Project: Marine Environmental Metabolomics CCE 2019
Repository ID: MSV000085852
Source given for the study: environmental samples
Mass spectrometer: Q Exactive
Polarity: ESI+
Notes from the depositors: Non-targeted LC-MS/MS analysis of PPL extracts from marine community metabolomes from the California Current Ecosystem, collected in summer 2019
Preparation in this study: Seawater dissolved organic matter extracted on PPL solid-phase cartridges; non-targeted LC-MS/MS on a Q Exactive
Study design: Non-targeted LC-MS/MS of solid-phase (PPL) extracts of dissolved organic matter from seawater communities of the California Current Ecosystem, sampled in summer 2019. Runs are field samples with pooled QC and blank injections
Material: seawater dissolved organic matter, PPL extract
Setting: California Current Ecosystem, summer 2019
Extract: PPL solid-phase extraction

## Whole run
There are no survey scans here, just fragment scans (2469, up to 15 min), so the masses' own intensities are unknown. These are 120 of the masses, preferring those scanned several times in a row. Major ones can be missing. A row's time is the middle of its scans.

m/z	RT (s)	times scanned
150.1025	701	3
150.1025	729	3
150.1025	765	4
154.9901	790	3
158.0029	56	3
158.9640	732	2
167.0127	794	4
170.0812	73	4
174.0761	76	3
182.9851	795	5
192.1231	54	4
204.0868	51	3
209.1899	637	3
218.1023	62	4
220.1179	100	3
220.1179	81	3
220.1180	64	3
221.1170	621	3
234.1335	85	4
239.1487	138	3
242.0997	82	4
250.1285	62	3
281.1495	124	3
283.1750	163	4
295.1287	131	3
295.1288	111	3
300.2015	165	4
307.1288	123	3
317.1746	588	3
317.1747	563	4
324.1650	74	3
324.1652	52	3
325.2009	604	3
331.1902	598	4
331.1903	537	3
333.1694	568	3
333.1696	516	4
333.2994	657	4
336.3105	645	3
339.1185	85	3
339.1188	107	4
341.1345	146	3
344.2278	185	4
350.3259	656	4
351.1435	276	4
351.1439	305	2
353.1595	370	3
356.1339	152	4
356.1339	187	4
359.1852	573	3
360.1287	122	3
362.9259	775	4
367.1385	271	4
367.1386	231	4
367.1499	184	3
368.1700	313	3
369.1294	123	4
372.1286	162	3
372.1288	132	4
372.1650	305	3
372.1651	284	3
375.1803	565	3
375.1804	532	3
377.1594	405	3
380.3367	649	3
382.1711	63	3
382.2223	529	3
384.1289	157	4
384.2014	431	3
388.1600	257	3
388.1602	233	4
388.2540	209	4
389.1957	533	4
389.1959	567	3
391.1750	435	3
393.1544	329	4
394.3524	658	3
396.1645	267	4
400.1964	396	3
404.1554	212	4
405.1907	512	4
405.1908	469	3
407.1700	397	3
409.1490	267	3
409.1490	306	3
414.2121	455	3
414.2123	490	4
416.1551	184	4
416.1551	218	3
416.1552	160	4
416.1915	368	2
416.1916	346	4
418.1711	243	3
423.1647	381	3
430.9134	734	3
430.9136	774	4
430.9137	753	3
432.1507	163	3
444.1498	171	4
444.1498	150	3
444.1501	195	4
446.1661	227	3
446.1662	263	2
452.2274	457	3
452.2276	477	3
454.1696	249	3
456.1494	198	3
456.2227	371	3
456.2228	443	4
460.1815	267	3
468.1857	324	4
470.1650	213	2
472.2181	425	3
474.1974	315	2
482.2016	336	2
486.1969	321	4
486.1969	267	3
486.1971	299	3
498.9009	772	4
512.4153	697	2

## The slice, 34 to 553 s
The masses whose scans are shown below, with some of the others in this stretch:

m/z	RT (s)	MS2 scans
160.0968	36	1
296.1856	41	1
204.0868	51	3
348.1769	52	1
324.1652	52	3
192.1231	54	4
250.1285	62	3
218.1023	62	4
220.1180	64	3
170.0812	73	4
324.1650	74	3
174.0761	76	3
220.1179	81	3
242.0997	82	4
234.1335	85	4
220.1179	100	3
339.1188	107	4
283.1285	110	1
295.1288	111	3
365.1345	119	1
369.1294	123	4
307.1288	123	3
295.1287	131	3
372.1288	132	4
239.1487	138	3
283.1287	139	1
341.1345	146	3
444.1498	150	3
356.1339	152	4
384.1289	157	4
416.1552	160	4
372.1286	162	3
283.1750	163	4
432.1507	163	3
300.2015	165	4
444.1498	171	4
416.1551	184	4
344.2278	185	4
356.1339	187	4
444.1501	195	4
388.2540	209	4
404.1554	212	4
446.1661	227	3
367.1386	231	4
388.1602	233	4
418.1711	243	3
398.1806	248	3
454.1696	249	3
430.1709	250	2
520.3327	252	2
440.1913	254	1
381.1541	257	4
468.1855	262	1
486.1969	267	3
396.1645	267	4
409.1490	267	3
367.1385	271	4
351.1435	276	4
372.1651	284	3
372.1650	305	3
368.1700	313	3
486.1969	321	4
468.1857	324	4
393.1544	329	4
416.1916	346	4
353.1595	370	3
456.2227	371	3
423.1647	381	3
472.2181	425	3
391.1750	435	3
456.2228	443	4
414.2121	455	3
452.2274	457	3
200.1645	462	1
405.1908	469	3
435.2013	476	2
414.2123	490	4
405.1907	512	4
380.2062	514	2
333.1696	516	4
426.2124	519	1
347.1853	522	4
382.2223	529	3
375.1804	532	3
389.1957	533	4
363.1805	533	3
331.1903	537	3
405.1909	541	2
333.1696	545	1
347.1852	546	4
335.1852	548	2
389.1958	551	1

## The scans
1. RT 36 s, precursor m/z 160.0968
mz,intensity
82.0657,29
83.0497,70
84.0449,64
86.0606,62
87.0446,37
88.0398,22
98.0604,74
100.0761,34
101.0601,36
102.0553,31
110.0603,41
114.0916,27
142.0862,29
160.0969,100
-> Ion formula C7H14NO3+; adduct and structure open. Confidence 0.99.
Peak formulas, by exact mass: m/z 82.0657 C5H8N+ (C2H6O3 lost); m/z 83.0497 C5H7O+ (C2H7NO2 lost); m/z 84.0449 C4H6NO+ (C3H8O2 lost); m/z 86.0606 C4H8NO+ (C3H6O2 lost); m/z 87.0446 C4H7O2+ (C3H7NO lost); m/z 88.0398 C3H6NO2+ (C4H8O lost); m/z 98.0604 C5H8NO+ (C2H6O2 lost); m/z 100.0761 C5H10NO+ (C2H4O2 lost); m/z 101.0601 C5H9O2+ (C2H5NO lost); m/z 102.0553 C4H8NO2+ (C3H6O lost); m/z 110.0603 C6H8NO+; m/z 114.0916 C6H12NO+ (CH2O2 lost); m/z 142.0862 C7H12NO2+ (H2O lost); m/z 160.0969 C7H14NO3+ precursor

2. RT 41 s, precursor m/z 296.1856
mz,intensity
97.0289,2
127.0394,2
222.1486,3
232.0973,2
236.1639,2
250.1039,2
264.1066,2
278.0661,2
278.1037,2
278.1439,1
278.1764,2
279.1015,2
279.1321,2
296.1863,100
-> Ion formula C16H26NO4+; adduct and structure open. Confidence 0.98.
Peak formulas, by exact mass: m/z 97.0289 C5H5O2+ (C11H21NO2 lost); m/z 127.0394 C6H7O3+ (C10H19NO lost); m/z 222.1486 C13H20NO2+ (C3H6O2 lost); m/z 278.1764 C16H24NO3+ (H2O lost); m/z 296.1863 C16H26NO4+ precursor

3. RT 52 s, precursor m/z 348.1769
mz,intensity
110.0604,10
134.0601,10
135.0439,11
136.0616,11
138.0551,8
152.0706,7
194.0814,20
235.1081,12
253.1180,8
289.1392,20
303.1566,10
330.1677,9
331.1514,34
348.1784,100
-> Best ion formula, uncertain: C14H26N3O7+. Confidence 0.52.
Peak formulas, by exact mass: m/z 110.0604 C6H8NO+; m/z 134.0601 C8H8NO+; m/z 135.0439 C8H7O2+; m/z 136.0616 C4H10NO4+; m/z 138.0551 C7H8NO2+; m/z 152.0706 C8H10NO2+ (C6H16N2O5 lost); m/z 235.1081 C12H15N2O3+; m/z 253.1180 C12H17N2O4+; m/z 289.1392 C12H21N2O6+ (C2H5NO lost); m/z 303.1566 C13H23N2O6+ (CH3NO lost); m/z 330.1677 C14H24N3O6+ (H2O lost); m/z 331.1514 C14H23N2O7+ (NH3 lost); m/z 348.1784 C14H26N3O7+ precursor

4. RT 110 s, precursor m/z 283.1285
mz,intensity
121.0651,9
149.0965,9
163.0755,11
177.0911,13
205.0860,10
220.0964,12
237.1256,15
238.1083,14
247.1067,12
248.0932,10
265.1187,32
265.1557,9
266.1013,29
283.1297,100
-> Ion formula C13H19N2O5+; adduct and structure open. Confidence 0.99.
Peak formulas, by exact mass: m/z 121.0651 C8H9O+ (C5H10N2O4 lost); m/z 149.0965 C10H13O+ (C3H6N2O4 lost); m/z 163.0755 C10H11O2+ (C3H8N2O3 lost); m/z 177.0911 C11H13O2+ (C2H6N2O3 lost); m/z 205.0860 C12H13O3+ (CH6N2O2 lost); m/z 238.1083 C12H16NO4+ (CH3NO lost); m/z 248.0932 C13H14NO4+ (H2O + NH3 lost); m/z 265.1187 C13H17N2O4+ (H2O lost); m/z 283.1297 C13H19N2O5+ precursor

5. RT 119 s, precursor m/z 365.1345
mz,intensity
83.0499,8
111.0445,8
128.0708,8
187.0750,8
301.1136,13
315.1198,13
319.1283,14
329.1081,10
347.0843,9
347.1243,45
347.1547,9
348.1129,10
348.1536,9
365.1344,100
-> Ion formula C17H21N2O7+; adduct and structure open. Confidence 0.93.
Peak formulas, by exact mass: m/z 83.0499 C5H7O+; m/z 111.0445 C6H7O2+; m/z 128.0708 C6H10NO2+; m/z 187.0750 C12H11O2+ (C5H10N2O5 lost); m/z 315.1198 C13H19N2O7+ (C4H2 lost); m/z 347.1243 C17H19N2O6+ (H2O lost); m/z 365.1344 C17H21N2O7+ precursor

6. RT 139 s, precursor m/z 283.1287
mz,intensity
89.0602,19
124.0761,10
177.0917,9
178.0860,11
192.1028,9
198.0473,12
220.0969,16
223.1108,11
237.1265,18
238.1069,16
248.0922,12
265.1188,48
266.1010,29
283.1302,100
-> Ion formula C13H19N2O5+; adduct and structure open. Confidence 0.98.
Peak formulas, by exact mass: m/z 89.0602 C4H9O2+ (C9H10N2O3 lost); m/z 124.0761 C7H10NO+ (C6H9NO4 lost); m/z 177.0917 C11H13O2+ (C2H6N2O3 lost); m/z 178.0860 C10H12NO2+ (C3H7NO3 lost); m/z 192.1028 C11H14NO2+ (C2H5NO3 lost); m/z 220.0969 C12H14NO3+ (CH5NO2 lost); m/z 248.0922 C13H14NO4+ (H2O + NH3 lost); m/z 265.1188 C13H17N2O4+ (H2O lost); m/z 283.1302 C13H19N2O5+ precursor

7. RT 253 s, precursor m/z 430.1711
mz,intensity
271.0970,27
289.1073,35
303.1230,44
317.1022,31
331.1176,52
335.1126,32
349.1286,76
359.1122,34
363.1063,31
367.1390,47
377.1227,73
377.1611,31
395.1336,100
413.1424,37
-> C19H28NO10+; most likely C19H24O10 as [M+NH4]+. No structure assigned. Confidence 0.96.
Peak formulas, by exact mass: m/z 271.0970 C16H15O4+; m/z 289.1073 C16H17O5+; m/z 303.1230 C17H19O5+; m/z 317.1022 C17H17O6+; m/z 331.1176 C18H19O6+; m/z 335.1126 C17H19O7+; m/z 349.1286 C18H21O7+; m/z 359.1122 C19H19O7+; m/z 367.1390 C18H23O8+ (CH5NO2 lost); m/z 377.1227 C19H21O8+ (2 H2O + NH3 lost); m/z 395.1336 C19H23O9+ (H2O + NH3 lost)

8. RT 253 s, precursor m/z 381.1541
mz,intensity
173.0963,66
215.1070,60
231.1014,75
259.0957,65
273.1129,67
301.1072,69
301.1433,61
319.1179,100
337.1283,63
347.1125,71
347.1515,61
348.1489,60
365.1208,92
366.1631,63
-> C19H25O8+; most likely C19H24O8 as [M+H]+. No structure assigned. Confidence 0.91.
Peak formulas, by exact mass: m/z 173.0963 C12H13O+; m/z 215.1070 C14H15O2+ (C5H10O6 lost); m/z 231.1014 C14H15O3+ (C5H10O5 lost); m/z 273.1129 C16H17O4+ (C3H8O4 lost); m/z 301.1072 C17H17O5+; m/z 301.1433 C18H21O4+ (CH4O4 lost); m/z 319.1179 C17H19O6+ (C2H6O2 lost); m/z 337.1283 C17H21O7+ (C2H4O lost); m/z 347.1125 C18H19O7+

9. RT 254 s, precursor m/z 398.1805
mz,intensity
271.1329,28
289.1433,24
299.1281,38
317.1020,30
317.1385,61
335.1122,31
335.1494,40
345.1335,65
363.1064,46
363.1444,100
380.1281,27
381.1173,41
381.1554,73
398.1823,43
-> C19H28NO8+; most likely C19H24O8 as [M+NH4]+. No structure assigned. Confidence 0.97.
Peak formulas, by exact mass: m/z 271.1329 C17H19O3+; m/z 289.1433 C17H21O4+ (C2H7NO4 lost); m/z 299.1281 C18H19O4+; m/z 317.1020 C17H17O6+; m/z 317.1385 C18H21O5+; m/z 335.1122 C17H19O7+; m/z 335.1494 C18H23O6+ (CH5NO2 lost); m/z 345.1335 C19H21O6+ (2 H2O + NH3 lost); m/z 363.1444 C19H23O7+ (H2O + NH3 lost); m/z 381.1554 C19H25O8+ (NH3 lost); m/z 398.1823 C19H28NO8+ precursor

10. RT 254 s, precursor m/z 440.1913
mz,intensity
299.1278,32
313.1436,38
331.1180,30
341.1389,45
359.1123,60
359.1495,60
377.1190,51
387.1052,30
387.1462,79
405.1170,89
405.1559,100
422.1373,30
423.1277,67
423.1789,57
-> C21H30NO9+; most likely C21H26O9 as [M+NH4]+. No structure assigned. Confidence 0.92.
Peak formulas, by exact mass: m/z 299.1278 C18H19O4+; m/z 313.1436 C19H21O4+; m/z 331.1180 C18H19O6+; m/z 341.1389 C20H21O5+; m/z 359.1123 C19H19O7+; m/z 359.1495 C20H23O6+; m/z 387.1462 C21H23O7+ (2 H2O + NH3 lost); m/z 405.1559 C21H25O8+ (H2O + NH3 lost)

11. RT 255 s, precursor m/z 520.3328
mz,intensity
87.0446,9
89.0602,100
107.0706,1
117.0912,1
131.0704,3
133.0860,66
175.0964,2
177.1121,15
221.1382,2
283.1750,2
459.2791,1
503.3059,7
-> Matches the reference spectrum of undecaethylene glycol. Formula C22H46O12, ion [M+NH4]+, structure OCCOCCOCCOCCOCCOCCOCCOCCOCCOCCOCCO. A positional isomer or stereoisomer could give the same spectrum. Class: Organic oxygen compounds / Organooxygen compounds.
Peak formulas, by exact mass: m/z 87.0446 C4H7O2+; m/z 89.0602 C4H9O2+ (piece *CCOCCO); m/z 131.0704 C6H11O3+; m/z 133.0860 C6H13O3+ (piece *CCOCCOCCO); m/z 175.0964 C8H15O4+; m/z 177.1121 C8H17O4+ (piece *CCOCCOCCOCCO); m/z 221.1382 C10H21O5+ (piece *CCOCCOCCOCCOCCO); m/z 503.3059 C22H47O12+ (NH3 lost)

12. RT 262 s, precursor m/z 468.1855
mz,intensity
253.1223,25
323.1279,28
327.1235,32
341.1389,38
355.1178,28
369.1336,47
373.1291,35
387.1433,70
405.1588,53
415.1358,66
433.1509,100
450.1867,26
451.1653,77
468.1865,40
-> C22H30NO10+; most likely C22H26O10 as [M+NH4]+. No structure assigned. Confidence 0.97.
Peak formulas, by exact mass: m/z 253.1223 C17H17O2+; m/z 323.1279 C20H19O4+; m/z 327.1235 C19H19O5+; m/z 341.1389 C20H21O5+; m/z 355.1178 C20H19O6+; m/z 369.1336 C21H21O6+; m/z 373.1291 C20H21O7+; m/z 387.1433 C21H23O7+; m/z 433.1509 C22H25O9+ (H2O + NH3 lost); m/z 468.1865 C22H30NO10+ precursor

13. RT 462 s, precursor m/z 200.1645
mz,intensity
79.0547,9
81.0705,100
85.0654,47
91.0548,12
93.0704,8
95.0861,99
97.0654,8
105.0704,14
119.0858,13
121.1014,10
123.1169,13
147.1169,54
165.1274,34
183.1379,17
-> Ion formula C11H22NO2+; adduct and structure open. Confidence 0.96.
Peak formulas, by exact mass: m/z 79.0547 C6H7+; m/z 81.0705 C6H9+ (C5H13NO2 lost); m/z 85.0654 C5H9O+ (C6H13NO lost); m/z 91.0548 C7H7+; m/z 93.0704 C7H9+; m/z 95.0861 C7H11+ (C4H11NO2 lost); m/z 97.0654 C6H9O+ (C5H13NO lost); m/z 105.0704 C8H9+; m/z 119.0858 C9H11+; m/z 121.1014 C9H13+; m/z 123.1169 C9H15+ (C2H7NO2 lost); m/z 147.1169 C11H15+ (2 H2O + NH3 lost); m/z 165.1274 C11H17O+ (H2O + NH3 lost); m/z 183.1379 C11H19O2+ (NH3 lost)

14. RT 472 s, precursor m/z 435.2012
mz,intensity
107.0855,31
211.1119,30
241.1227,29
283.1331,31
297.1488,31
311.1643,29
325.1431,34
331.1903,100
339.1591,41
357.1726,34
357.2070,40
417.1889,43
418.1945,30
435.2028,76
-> Ion formula C23H31O8+; adduct and structure open. Confidence 0.99. Likely class: Prenol lipids.
Peak formulas, by exact mass: m/z 107.0855 C8H11+; m/z 211.1119 C15H15O+; m/z 241.1227 C16H17O2+ (C7H14O6 lost); m/z 283.1331 C18H19O3+ (C5H12O5 lost); m/z 297.1488 C19H21O3+ (C4H10O5 lost); m/z 311.1643 C20H23O3+ (C3H8O5 lost); m/z 325.1431 C20H21O4+; m/z 331.1903 C20H27O4+ (C3H4O4 lost); m/z 339.1591 C21H23O4+; m/z 357.2070 C22H29O4+ (CH2O4 lost); m/z 435.2028 C23H31O8+ precursor

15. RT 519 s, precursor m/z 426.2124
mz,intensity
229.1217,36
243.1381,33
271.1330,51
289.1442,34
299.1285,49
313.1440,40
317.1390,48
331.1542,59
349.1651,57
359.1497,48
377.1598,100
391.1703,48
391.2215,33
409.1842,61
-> C21H32NO8+; most likely C21H28O8 as [M+NH4]+. No structure assigned. Confidence 0.94.
Peak formulas, by exact mass: m/z 243.1381 C16H19O2+ (C5H13NO6 lost); m/z 289.1442 C17H21O4+ (C4H11NO4 lost); m/z 299.1285 C18H19O4+; m/z 313.1440 C19H21O4+; m/z 317.1390 C18H21O5+; m/z 331.1542 C19H23O5+; m/z 349.1651 C19H25O6+ (C2H7NO2 lost); m/z 359.1497 C20H23O6+; m/z 377.1598 C20H25O7+

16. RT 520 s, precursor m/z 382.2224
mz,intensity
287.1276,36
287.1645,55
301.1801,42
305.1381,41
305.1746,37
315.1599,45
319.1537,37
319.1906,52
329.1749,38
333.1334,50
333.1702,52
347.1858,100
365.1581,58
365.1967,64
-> C20H32NO6+; most likely C20H28O6 as [M+NH4]+. No structure assigned. Confidence 0.95.
Peak formulas, by exact mass: m/z 287.1276 C17H19O4+; m/z 287.1645 C18H23O3+; m/z 301.1801 C19H25O3+; m/z 305.1381 C17H21O5+; m/z 305.1746 C18H25O4+ (C2H7NO2 lost); m/z 315.1599 C19H23O4+; m/z 319.1537 C18H23O5+; m/z 319.1906 C19H27O4+ (CH5NO2 lost); m/z 329.1749 C20H25O4+ (2 H2O + NH3 lost); m/z 333.1702 C19H25O5+; m/z 347.1858 C20H27O5+ (H2O + NH3 lost); m/z 365.1967 C20H29O6+ (NH3 lost)

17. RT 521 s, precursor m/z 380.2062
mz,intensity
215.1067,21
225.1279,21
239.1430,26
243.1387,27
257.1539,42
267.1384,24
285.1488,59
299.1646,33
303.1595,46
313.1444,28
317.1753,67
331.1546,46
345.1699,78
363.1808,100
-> C20H30NO6+; most likely C20H26O6 as [M+NH4]+. No structure assigned. Confidence 0.98.
Peak formulas, by exact mass: m/z 215.1067 C14H15O2+ (C6H15NO4 lost); m/z 239.1430 C17H19O+; m/z 243.1387 C16H19O2+ (C4H11NO4 lost); m/z 257.1539 C17H21O2+ (C3H9NO4 lost); m/z 267.1384 C18H19O2+; m/z 285.1488 C18H21O3+; m/z 299.1646 C19H23O3+; m/z 303.1595 C18H23O4+ (C2H7NO2 lost); m/z 313.1444 C19H21O4+; m/z 317.1753 C19H25O4+ (CH5NO2 lost); m/z 331.1546 C19H23O5+; m/z 345.1699 C20H25O5+ (H2O + NH3 lost); m/z 363.1808 C20H27O6+ (NH3 lost)

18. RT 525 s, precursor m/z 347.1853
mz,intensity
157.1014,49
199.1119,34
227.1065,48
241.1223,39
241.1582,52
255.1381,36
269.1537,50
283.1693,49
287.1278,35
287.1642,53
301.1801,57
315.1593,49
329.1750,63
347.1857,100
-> Ion formula C20H27O5+; adduct and structure open. Confidence 0.99.
Peak formulas, by exact mass: m/z 157.1014 C12H13+ (C8H14O5 lost); m/z 199.1119 C14H15O+ (C6H12O4 lost); m/z 227.1065 C15H15O2+ (C5H12O3 lost); m/z 241.1223 C16H17O2+ (C4H10O3 lost); m/z 255.1381 C17H19O2+ (C3H8O3 lost); m/z 269.1537 C18H21O2+ (C2H6O3 lost); m/z 283.1693 C19H23O2+ (CH2O2 + H2O lost); m/z 287.1278 C17H19O4+ (C3H8O lost); m/z 287.1642 C18H23O3+ (C2H4O2 lost); m/z 301.1801 C19H25O3+ (CH2O2 lost); m/z 315.1593 C19H23O4+ (CH4O lost); m/z 329.1750 C20H25O4+ (H2O lost); m/z 347.1857 C20H27O5+ precursor

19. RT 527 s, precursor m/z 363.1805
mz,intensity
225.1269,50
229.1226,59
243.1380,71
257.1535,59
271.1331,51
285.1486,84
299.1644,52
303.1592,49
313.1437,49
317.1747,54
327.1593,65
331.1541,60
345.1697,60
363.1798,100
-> Ion formula C20H27O6+; adduct and structure open. Confidence 1.00.
Peak formulas, by exact mass: m/z 229.1226 C15H17O2+ (C5H10O4 lost); m/z 243.1380 C16H19O2+ (C4H8O4 lost); m/z 257.1535 C17H21O2+ (C3H6O4 lost); m/z 271.1331 C17H19O3+ (C3H8O3 lost); m/z 285.1486 C18H21O3+ (C2H6O3 lost); m/z 299.1644 C19H23O3+ (CH2O2 + H2O lost); m/z 303.1592 C18H23O4+ (C2H4O2 lost); m/z 313.1437 C19H21O4+; m/z 317.1747 C19H25O4+ (CH2O2 lost); m/z 327.1593 C20H23O4+ (2 H2O lost); m/z 331.1541 C19H23O5+ (CH4O lost); m/z 345.1697 C20H25O5+ (H2O lost); m/z 363.1798 C20H27O6+ precursor

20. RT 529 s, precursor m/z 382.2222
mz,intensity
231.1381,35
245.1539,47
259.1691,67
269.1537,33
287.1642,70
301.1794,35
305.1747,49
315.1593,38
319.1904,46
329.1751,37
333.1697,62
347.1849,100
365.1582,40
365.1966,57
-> C20H32NO6+; most likely C20H28O6 as [M+NH4]+. No structure assigned. Confidence 0.98.
Peak formulas, by exact mass: m/z 231.1381 C15H19O2+ (C5H13NO4 lost); m/z 245.1539 C16H21O2+ (C4H11NO4 lost); m/z 259.1691 C17H23O2+ (C3H9NO4 lost); m/z 269.1537 C18H21O2+; m/z 287.1642 C18H23O3+; m/z 301.1794 C19H25O3+; m/z 305.1747 C18H25O4+ (C2H7NO2 lost); m/z 315.1593 C19H23O4+; m/z 319.1904 C19H27O4+ (CH5NO2 lost); m/z 329.1751 C20H25O4+ (2 H2O + NH3 lost); m/z 333.1697 C19H25O5+; m/z 347.1849 C20H27O5+ (H2O + NH3 lost); m/z 365.1966 C20H29O6+ (NH3 lost)

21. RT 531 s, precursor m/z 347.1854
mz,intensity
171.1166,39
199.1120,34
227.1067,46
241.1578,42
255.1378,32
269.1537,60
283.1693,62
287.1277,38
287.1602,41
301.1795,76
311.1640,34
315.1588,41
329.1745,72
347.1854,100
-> Ion formula C20H27O5+; adduct and structure open. Confidence 1.00.
Peak formulas, by exact mass: m/z 171.1166 C13H15+ (C7H12O5 lost); m/z 199.1120 C14H15O+ (C6H12O4 lost); m/z 227.1067 C15H15O2+ (C5H12O3 lost); m/z 255.1378 C17H19O2+ (C3H8O3 lost); m/z 269.1537 C18H21O2+ (C2H6O3 lost); m/z 283.1693 C19H23O2+ (CH2O2 + H2O lost); m/z 287.1277 C17H19O4+ (C3H8O lost); m/z 301.1795 C19H25O3+ (CH2O2 lost); m/z 311.1640 C20H23O3+ (2 H2O lost); m/z 315.1588 C19H23O4+ (CH4O lost); m/z 329.1745 C20H25O4+ (H2O lost); m/z 347.1854 C20H27O5+ precursor

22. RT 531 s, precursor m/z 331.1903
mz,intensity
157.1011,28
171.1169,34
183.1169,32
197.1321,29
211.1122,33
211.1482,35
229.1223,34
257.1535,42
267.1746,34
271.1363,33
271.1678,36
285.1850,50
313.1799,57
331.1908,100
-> Ion formula C20H27O4+; adduct and structure open. Confidence 1.00.
Peak formulas, by exact mass: m/z 157.1011 C12H13+ (C8H14O4 lost); m/z 171.1169 C13H15+ (C7H12O4 lost); m/z 183.1169 C14H15+ (C6H12O4 lost); m/z 197.1321 C15H17+ (C5H10O4 lost); m/z 211.1122 C15H15O+ (C5H12O3 lost); m/z 211.1482 C16H19+ (C4H8O4 lost); m/z 229.1223 C15H17O2+ (C5H10O2 lost); m/z 257.1535 C17H21O2+ (C3H6O2 lost); m/z 267.1746 C19H23O+ (CH2O2 + H2O lost); m/z 285.1850 C19H25O2+ (CH2O2 lost); m/z 313.1799 C20H25O3+ (H2O lost); m/z 331.1908 C20H27O4+ precursor

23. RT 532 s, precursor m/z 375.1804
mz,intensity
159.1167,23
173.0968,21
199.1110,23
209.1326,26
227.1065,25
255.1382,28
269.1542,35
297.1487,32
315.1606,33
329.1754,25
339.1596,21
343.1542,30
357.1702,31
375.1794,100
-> Ion formula C21H27O6+; adduct and structure open. Confidence 1.00.
Peak formulas, by exact mass: m/z 159.1167 C12H15+; m/z 173.0968 C12H13O+; m/z 209.1326 C16H17+ (C5H10O6 lost); m/z 227.1065 C15H15O2+ (C6H12O4 lost); m/z 255.1382 C17H19O2+ (C4H8O4 lost); m/z 269.1542 C18H21O2+ (C3H6O4 lost); m/z 297.1487 C19H21O3+ (C2H6O3 lost); m/z 315.1606 C19H23O4+ (C2H4O2 lost); m/z 329.1754 C20H25O4+ (CH2O2 lost); m/z 339.1596 C21H23O4+ (2 H2O lost); m/z 343.1542 C20H23O5+ (CH4O lost); m/z 357.1702 C21H25O5+ (H2O lost); m/z 375.1794 C21H27O6+ precursor

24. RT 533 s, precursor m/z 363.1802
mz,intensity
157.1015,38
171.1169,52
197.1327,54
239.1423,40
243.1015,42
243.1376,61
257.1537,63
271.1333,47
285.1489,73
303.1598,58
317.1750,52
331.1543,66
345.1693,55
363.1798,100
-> C20H27O6+; most likely C20H26O6 as [M+H]+. No structure assigned. Confidence 0.90.
Peak formulas, by exact mass: m/z 157.1015 C12H13+; m/z 171.1169 C13H15+ (C7H12O6 lost); m/z 197.1327 C15H17+ (C5H10O6 lost); m/z 243.1015 C15H15O3+ (C5H12O3 lost); m/z 257.1537 C17H21O2+ (C3H6O4 lost); m/z 271.1333 C17H19O3+ (C3H8O3 lost); m/z 285.1489 C18H21O3+ (C2H6O3 lost); m/z 303.1598 C18H23O4+ (C2H4O2 lost); m/z 317.1750 C19H25O4+ (CH2O2 lost); m/z 331.1543 C19H23O5+ (CH4O lost); m/z 345.1693 C20H25O5+ (H2O lost); m/z 363.1798 C20H27O6+ precursor

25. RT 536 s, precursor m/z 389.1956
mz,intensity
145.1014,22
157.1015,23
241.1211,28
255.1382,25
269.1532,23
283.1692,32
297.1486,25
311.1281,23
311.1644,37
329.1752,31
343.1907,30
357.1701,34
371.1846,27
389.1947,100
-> Ion formula C22H29O6+; adduct and structure open. Confidence 1.00.
Peak formulas, by exact mass: m/z 145.1014 C11H13+; m/z 157.1015 C12H13+; m/z 255.1382 C17H19O2+ (C5H10O4 lost); m/z 283.1692 C19H23O2+ (C3H6O4 lost); m/z 297.1486 C19H21O3+ (C3H8O3 lost); m/z 311.1281 C19H19O4+; m/z 311.1644 C20H23O3+ (C2H6O3 lost); m/z 329.1752 C20H25O4+ (C2H4O2 lost); m/z 343.1907 C21H27O4+ (CH2O2 lost); m/z 357.1701 C21H25O5+ (CH4O lost); m/z 389.1947 C22H29O6+ precursor

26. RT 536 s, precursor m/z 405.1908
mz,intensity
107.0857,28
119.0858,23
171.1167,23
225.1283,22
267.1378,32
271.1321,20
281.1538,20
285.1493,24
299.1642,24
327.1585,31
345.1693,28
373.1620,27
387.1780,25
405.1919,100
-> Ion formula C22H29O7+; adduct and structure open. Confidence 1.00.
Peak formulas, by exact mass: m/z 107.0857 C8H11+; m/z 119.0858 C9H11+; m/z 171.1167 C13H15+; m/z 225.1283 C16H17O+ (C6H12O6 lost); m/z 267.1378 C18H19O2+ (C4H10O5 lost); m/z 281.1538 C19H21O2+ (C3H8O5 lost); m/z 285.1493 C18H21O3+ (C4H8O4 lost); m/z 299.1642 C19H23O3+ (C3H6O4 lost); m/z 345.1693 C20H25O5+ (C2H4O2 lost); m/z 405.1919 C22H29O7+ precursor

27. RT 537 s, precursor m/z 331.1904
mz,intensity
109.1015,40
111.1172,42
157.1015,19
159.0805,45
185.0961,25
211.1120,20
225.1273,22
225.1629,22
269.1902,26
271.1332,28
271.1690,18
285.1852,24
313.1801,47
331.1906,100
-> Ion formula C20H27O4+; adduct and structure open. Confidence 1.00.
Peak formulas, by exact mass: m/z 109.1015 C8H13+; m/z 111.1172 C8H15+; m/z 157.1015 C12H13+ (C8H14O4 lost); m/z 159.0805 C11H11O+ (C9H16O3 lost); m/z 185.0961 C13H13O+ (C7H14O3 lost); m/z 211.1120 C15H15O+ (C5H12O3 lost); m/z 225.1273 C16H17O+ (C4H10O3 lost); m/z 269.1902 C19H25O+ (CH2O3 lost); m/z 271.1332 C17H19O3+ (C3H8O lost); m/z 271.1690 C18H23O2+ (C2H4O2 lost); m/z 285.1852 C19H25O2+ (CH2O2 lost); m/z 313.1801 C20H25O3+ (H2O lost); m/z 331.1906 C20H27O4+ precursor

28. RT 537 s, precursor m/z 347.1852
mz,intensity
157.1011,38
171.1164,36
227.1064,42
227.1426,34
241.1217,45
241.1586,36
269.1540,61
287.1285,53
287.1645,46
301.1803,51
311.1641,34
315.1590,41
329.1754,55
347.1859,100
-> Ion formula C20H27O5+; adduct and structure open. Confidence 1.00.
Peak formulas, by exact mass: m/z 157.1011 C12H13+ (C8H14O5 lost); m/z 171.1164 C13H15+ (C7H12O5 lost); m/z 227.1064 C15H15O2+ (C5H12O3 lost); m/z 241.1586 C17H21O+ (C3H6O4 lost); m/z 269.1540 C18H21O2+ (C2H6O3 lost); m/z 287.1285 C17H19O4+ (C3H8O lost); m/z 287.1645 C18H23O3+ (C2H4O2 lost); m/z 301.1803 C19H25O3+ (CH2O2 lost); m/z 311.1641 C20H23O3+ (2 H2O lost); m/z 315.1590 C19H23O4+ (CH4O lost); m/z 329.1754 C20H25O4+ (H2O lost); m/z 347.1859 C20H27O5+ precursor

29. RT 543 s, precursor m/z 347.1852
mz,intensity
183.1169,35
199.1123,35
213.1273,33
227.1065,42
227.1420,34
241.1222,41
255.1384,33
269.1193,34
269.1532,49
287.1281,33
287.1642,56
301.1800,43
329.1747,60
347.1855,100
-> Ion formula C20H27O5+; adduct and structure open. Confidence 1.00.
Peak formulas, by exact mass: m/z 183.1169 C14H15+ (C6H12O5 lost); m/z 199.1123 C14H15O+ (C6H12O4 lost); m/z 213.1273 C15H17O+ (C5H10O4 lost); m/z 227.1065 C15H15O2+ (C5H12O3 lost); m/z 241.1222 C16H17O2+ (C4H10O3 lost); m/z 255.1384 C17H19O2+ (C3H8O3 lost); m/z 269.1532 C18H21O2+ (C2H6O3 lost); m/z 287.1281 C17H19O4+ (C3H8O lost); m/z 287.1642 C18H23O3+ (C2H4O2 lost); m/z 301.1800 C19H25O3+ (CH2O2 lost); m/z 329.1747 C20H25O4+ (H2O lost); m/z 347.1855 C20H27O5+ precursor

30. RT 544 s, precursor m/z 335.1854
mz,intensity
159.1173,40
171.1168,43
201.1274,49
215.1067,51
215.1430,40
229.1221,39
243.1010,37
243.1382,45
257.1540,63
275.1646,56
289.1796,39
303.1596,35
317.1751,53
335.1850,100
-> Ion formula C19H27O5+; adduct and structure open. Confidence 1.00.
Peak formulas, by exact mass: m/z 159.1173 C12H15+ (C7H12O5 lost); m/z 171.1168 C13H15+ (C6H12O5 lost); m/z 201.1274 C14H17O+ (C5H10O4 lost); m/z 215.1067 C14H15O2+ (C5H12O3 lost); m/z 215.1430 C15H19O+ (C4H8O4 lost); m/z 229.1221 C15H17O2+ (C4H10O3 lost); m/z 243.1382 C16H19O2+ (C3H8O3 lost); m/z 257.1540 C17H21O2+ (C2H6O3 lost); m/z 275.1646 C17H23O3+ (C2H4O2 lost); m/z 289.1796 C18H25O3+ (CH2O2 lost); m/z 303.1596 C18H23O4+ (CH4O lost); m/z 317.1751 C19H25O4+ (H2O lost); m/z 335.1850 C19H27O5+ precursor

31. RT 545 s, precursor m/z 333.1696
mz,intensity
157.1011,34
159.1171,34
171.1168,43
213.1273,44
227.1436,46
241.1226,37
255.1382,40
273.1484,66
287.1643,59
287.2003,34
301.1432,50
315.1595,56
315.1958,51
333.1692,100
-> Ion formula C19H25O5+; adduct and structure open. Confidence 1.00.
Peak formulas, by exact mass: m/z 157.1011 C12H13+ (C7H12O5 lost); m/z 159.1171 C12H15+ (C7H10O5 lost); m/z 171.1168 C13H15+ (C6H10O5 lost); m/z 213.1273 C15H17O+ (C4H8O4 lost); m/z 227.1436 C16H19O+ (C3H6O4 lost); m/z 241.1226 C16H17O2+ (C3H8O3 lost); m/z 255.1382 C17H19O2+ (C2H6O3 lost); m/z 273.1484 C17H21O3+ (C2H4O2 lost); m/z 287.1643 C18H23O3+ (CH2O2 lost); m/z 301.1432 C18H21O4+ (CH4O lost); m/z 315.1595 C19H23O4+ (H2O lost); m/z 333.1692 C19H25O5+ precursor

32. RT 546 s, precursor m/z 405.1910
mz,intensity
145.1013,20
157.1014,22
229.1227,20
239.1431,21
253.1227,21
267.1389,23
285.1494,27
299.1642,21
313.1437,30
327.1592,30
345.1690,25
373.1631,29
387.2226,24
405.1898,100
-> Ion formula C22H29O7+; adduct and structure open. Confidence 1.00.
Peak formulas, by exact mass: m/z 145.1013 C11H13+; m/z 157.1014 C12H13+; m/z 229.1227 C15H17O2+ (C7H12O5 lost); m/z 239.1431 C17H19O+ (C5H10O6 lost); m/z 253.1227 C17H17O2+ (C5H12O5 lost); m/z 267.1389 C18H19O2+ (C4H10O5 lost); m/z 285.1494 C18H21O3+ (C4H8O4 lost); m/z 299.1642 C19H23O3+ (C3H6O4 lost); m/z 313.1437 C19H21O4+ (C3H8O3 lost); m/z 327.1592 C20H23O4+ (C2H6O3 lost); m/z 405.1898 C22H29O7+ precursor

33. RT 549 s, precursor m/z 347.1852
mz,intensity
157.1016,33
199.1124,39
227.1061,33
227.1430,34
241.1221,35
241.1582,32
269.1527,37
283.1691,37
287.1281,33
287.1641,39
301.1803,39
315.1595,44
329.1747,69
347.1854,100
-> Ion formula C20H27O5+; adduct and structure open. Confidence 0.99.
Peak formulas, by exact mass: m/z 157.1016 C12H13+ (C8H14O5 lost); m/z 199.1124 C14H15O+ (C6H12O4 lost); m/z 227.1430 C16H19O+ (C4H8O4 lost); m/z 241.1221 C16H17O2+ (C4H10O3 lost); m/z 283.1691 C19H23O2+ (CH2O2 + H2O lost); m/z 287.1281 C17H19O4+ (C3H8O lost); m/z 287.1641 C18H23O3+ (C2H4O2 lost); m/z 301.1803 C19H25O3+ (CH2O2 lost); m/z 315.1595 C19H23O4+ (CH4O lost); m/z 329.1747 C20H25O4+ (H2O lost); m/z 347.1854 C20H27O5+ precursor

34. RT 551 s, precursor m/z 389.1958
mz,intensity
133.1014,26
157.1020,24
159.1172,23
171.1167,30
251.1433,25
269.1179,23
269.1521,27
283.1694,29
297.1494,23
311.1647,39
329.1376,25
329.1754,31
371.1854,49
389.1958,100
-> Ion formula C22H29O6+; adduct and structure open. Confidence 1.00.
Peak formulas, by exact mass: m/z 133.1014 C10H13+; m/z 157.1020 C12H13+; m/z 159.1172 C12H15+; m/z 171.1167 C13H15+; m/z 251.1433 C18H19O+ (C4H10O5 lost); m/z 269.1179 C17H17O3+ (C5H12O3 lost); m/z 283.1694 C19H23O2+ (C3H6O4 lost); m/z 297.1494 C19H21O3+ (C3H8O3 lost); m/z 311.1647 C20H23O3+ (C2H6O3 lost); m/z 329.1754 C20H25O4+ (C2H4O2 lost); m/z 371.1854 C22H27O5+ (H2O lost); m/z 389.1958 C22H29O6+ precursor

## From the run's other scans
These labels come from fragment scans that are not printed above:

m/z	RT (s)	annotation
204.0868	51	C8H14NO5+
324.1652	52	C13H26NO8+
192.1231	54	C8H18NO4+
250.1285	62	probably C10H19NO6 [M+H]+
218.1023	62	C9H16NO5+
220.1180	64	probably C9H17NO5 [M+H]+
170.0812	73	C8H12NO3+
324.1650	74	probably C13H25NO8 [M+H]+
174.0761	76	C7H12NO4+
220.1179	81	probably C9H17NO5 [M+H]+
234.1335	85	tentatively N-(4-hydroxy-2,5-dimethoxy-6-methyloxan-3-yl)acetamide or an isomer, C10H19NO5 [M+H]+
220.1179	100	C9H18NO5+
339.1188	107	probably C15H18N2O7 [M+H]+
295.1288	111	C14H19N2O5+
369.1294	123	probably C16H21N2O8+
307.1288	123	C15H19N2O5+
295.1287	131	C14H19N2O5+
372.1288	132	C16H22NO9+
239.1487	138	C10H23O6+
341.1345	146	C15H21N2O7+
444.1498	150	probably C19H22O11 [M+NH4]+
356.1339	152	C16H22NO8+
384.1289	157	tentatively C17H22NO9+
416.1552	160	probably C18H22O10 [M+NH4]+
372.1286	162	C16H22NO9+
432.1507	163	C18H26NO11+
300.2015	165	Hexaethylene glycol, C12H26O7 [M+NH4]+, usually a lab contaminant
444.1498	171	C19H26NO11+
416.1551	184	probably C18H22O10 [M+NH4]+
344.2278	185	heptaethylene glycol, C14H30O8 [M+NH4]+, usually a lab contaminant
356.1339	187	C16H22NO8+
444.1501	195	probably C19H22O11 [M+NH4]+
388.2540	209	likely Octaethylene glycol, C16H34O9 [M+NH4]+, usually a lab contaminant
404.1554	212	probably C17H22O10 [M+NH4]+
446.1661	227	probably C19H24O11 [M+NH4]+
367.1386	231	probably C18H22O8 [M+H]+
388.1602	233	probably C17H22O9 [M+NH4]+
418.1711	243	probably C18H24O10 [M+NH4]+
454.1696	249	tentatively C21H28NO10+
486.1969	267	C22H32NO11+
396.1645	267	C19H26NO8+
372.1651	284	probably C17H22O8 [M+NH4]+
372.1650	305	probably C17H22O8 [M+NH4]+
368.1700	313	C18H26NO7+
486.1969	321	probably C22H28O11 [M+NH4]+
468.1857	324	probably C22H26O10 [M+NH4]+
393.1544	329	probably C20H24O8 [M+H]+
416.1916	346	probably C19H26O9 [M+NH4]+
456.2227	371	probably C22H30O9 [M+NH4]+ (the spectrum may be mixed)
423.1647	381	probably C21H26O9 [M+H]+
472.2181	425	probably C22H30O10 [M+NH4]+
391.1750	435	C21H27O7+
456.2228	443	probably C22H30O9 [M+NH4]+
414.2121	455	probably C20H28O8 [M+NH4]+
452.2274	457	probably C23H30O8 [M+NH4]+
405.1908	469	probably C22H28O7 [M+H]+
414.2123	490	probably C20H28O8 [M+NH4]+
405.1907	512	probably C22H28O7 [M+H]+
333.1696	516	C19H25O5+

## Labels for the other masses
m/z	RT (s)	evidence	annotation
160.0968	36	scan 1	C7H14NO3+
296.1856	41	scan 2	C16H26NO4+
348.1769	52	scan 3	tentatively C14H26N3O7+
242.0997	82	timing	probably [M+Na]+ of the molecule that gives 220.1179 (C9H17NO5)
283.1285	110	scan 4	C13H19N2O5+
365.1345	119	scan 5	C17H21N2O7+
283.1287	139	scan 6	C13H19N2O5+
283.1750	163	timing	probably [M+H]+ of the molecule that gives 300.2015 (Hexaethylene glycol), usually a lab contaminant
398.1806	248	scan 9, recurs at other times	probably C19H24O8 [M+NH4]+ (perhaps background, or a peak's tail)
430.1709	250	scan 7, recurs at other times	probably C19H24O10 [M+NH4]+ (perhaps background, or a peak's tail)
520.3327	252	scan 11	putatively undecaethylene glycol, C22H46O12 [M+NH4]+, usually a lab contaminant
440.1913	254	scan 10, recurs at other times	probably C21H26O9 [M+NH4]+ (perhaps background, or a peak's tail)
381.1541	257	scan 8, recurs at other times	probably C19H24O8 [M+H]+ (perhaps background, or a peak's tail)
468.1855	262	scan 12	probably C22H26O10 [M+NH4]+
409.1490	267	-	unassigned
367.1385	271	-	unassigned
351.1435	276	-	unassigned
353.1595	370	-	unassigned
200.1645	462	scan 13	C11H22NO2+
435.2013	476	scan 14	C23H31O8+
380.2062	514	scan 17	probably C20H26O6 [M+NH4]+
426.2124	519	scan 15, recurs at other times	probably C21H28O8 [M+NH4]+ (perhaps background, or a peak's tail)
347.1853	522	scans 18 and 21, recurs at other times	C20H27O5+ (perhaps background, or a peak's tail)
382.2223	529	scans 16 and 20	probably C20H28O6 [M+NH4]+
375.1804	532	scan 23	C21H27O6+
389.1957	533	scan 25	C22H29O6+
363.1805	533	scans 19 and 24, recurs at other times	probably C20H26O6 [M+H]+ (perhaps background, or a peak's tail)
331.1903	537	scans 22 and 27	C20H27O4+
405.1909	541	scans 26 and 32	C22H29O7+
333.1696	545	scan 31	C19H25O5+
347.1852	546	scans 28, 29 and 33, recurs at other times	C20H27O5+ (perhaps background, or a peak's tail)
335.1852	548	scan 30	C19H27O5+
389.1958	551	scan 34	C22H29O6+

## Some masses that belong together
- At 81 s, 2 masses probably come from one molecule, C9H17NO5: 220.1179 [M+H]+ and 242.0997 [M+Na]+.
- At 165 s, 2 masses probably come from one molecule, Hexaethylene glycol (C12H26O7), usually a lab contaminant: 300.2015 [M+NH4]+ and 283.1750 [M+H]+.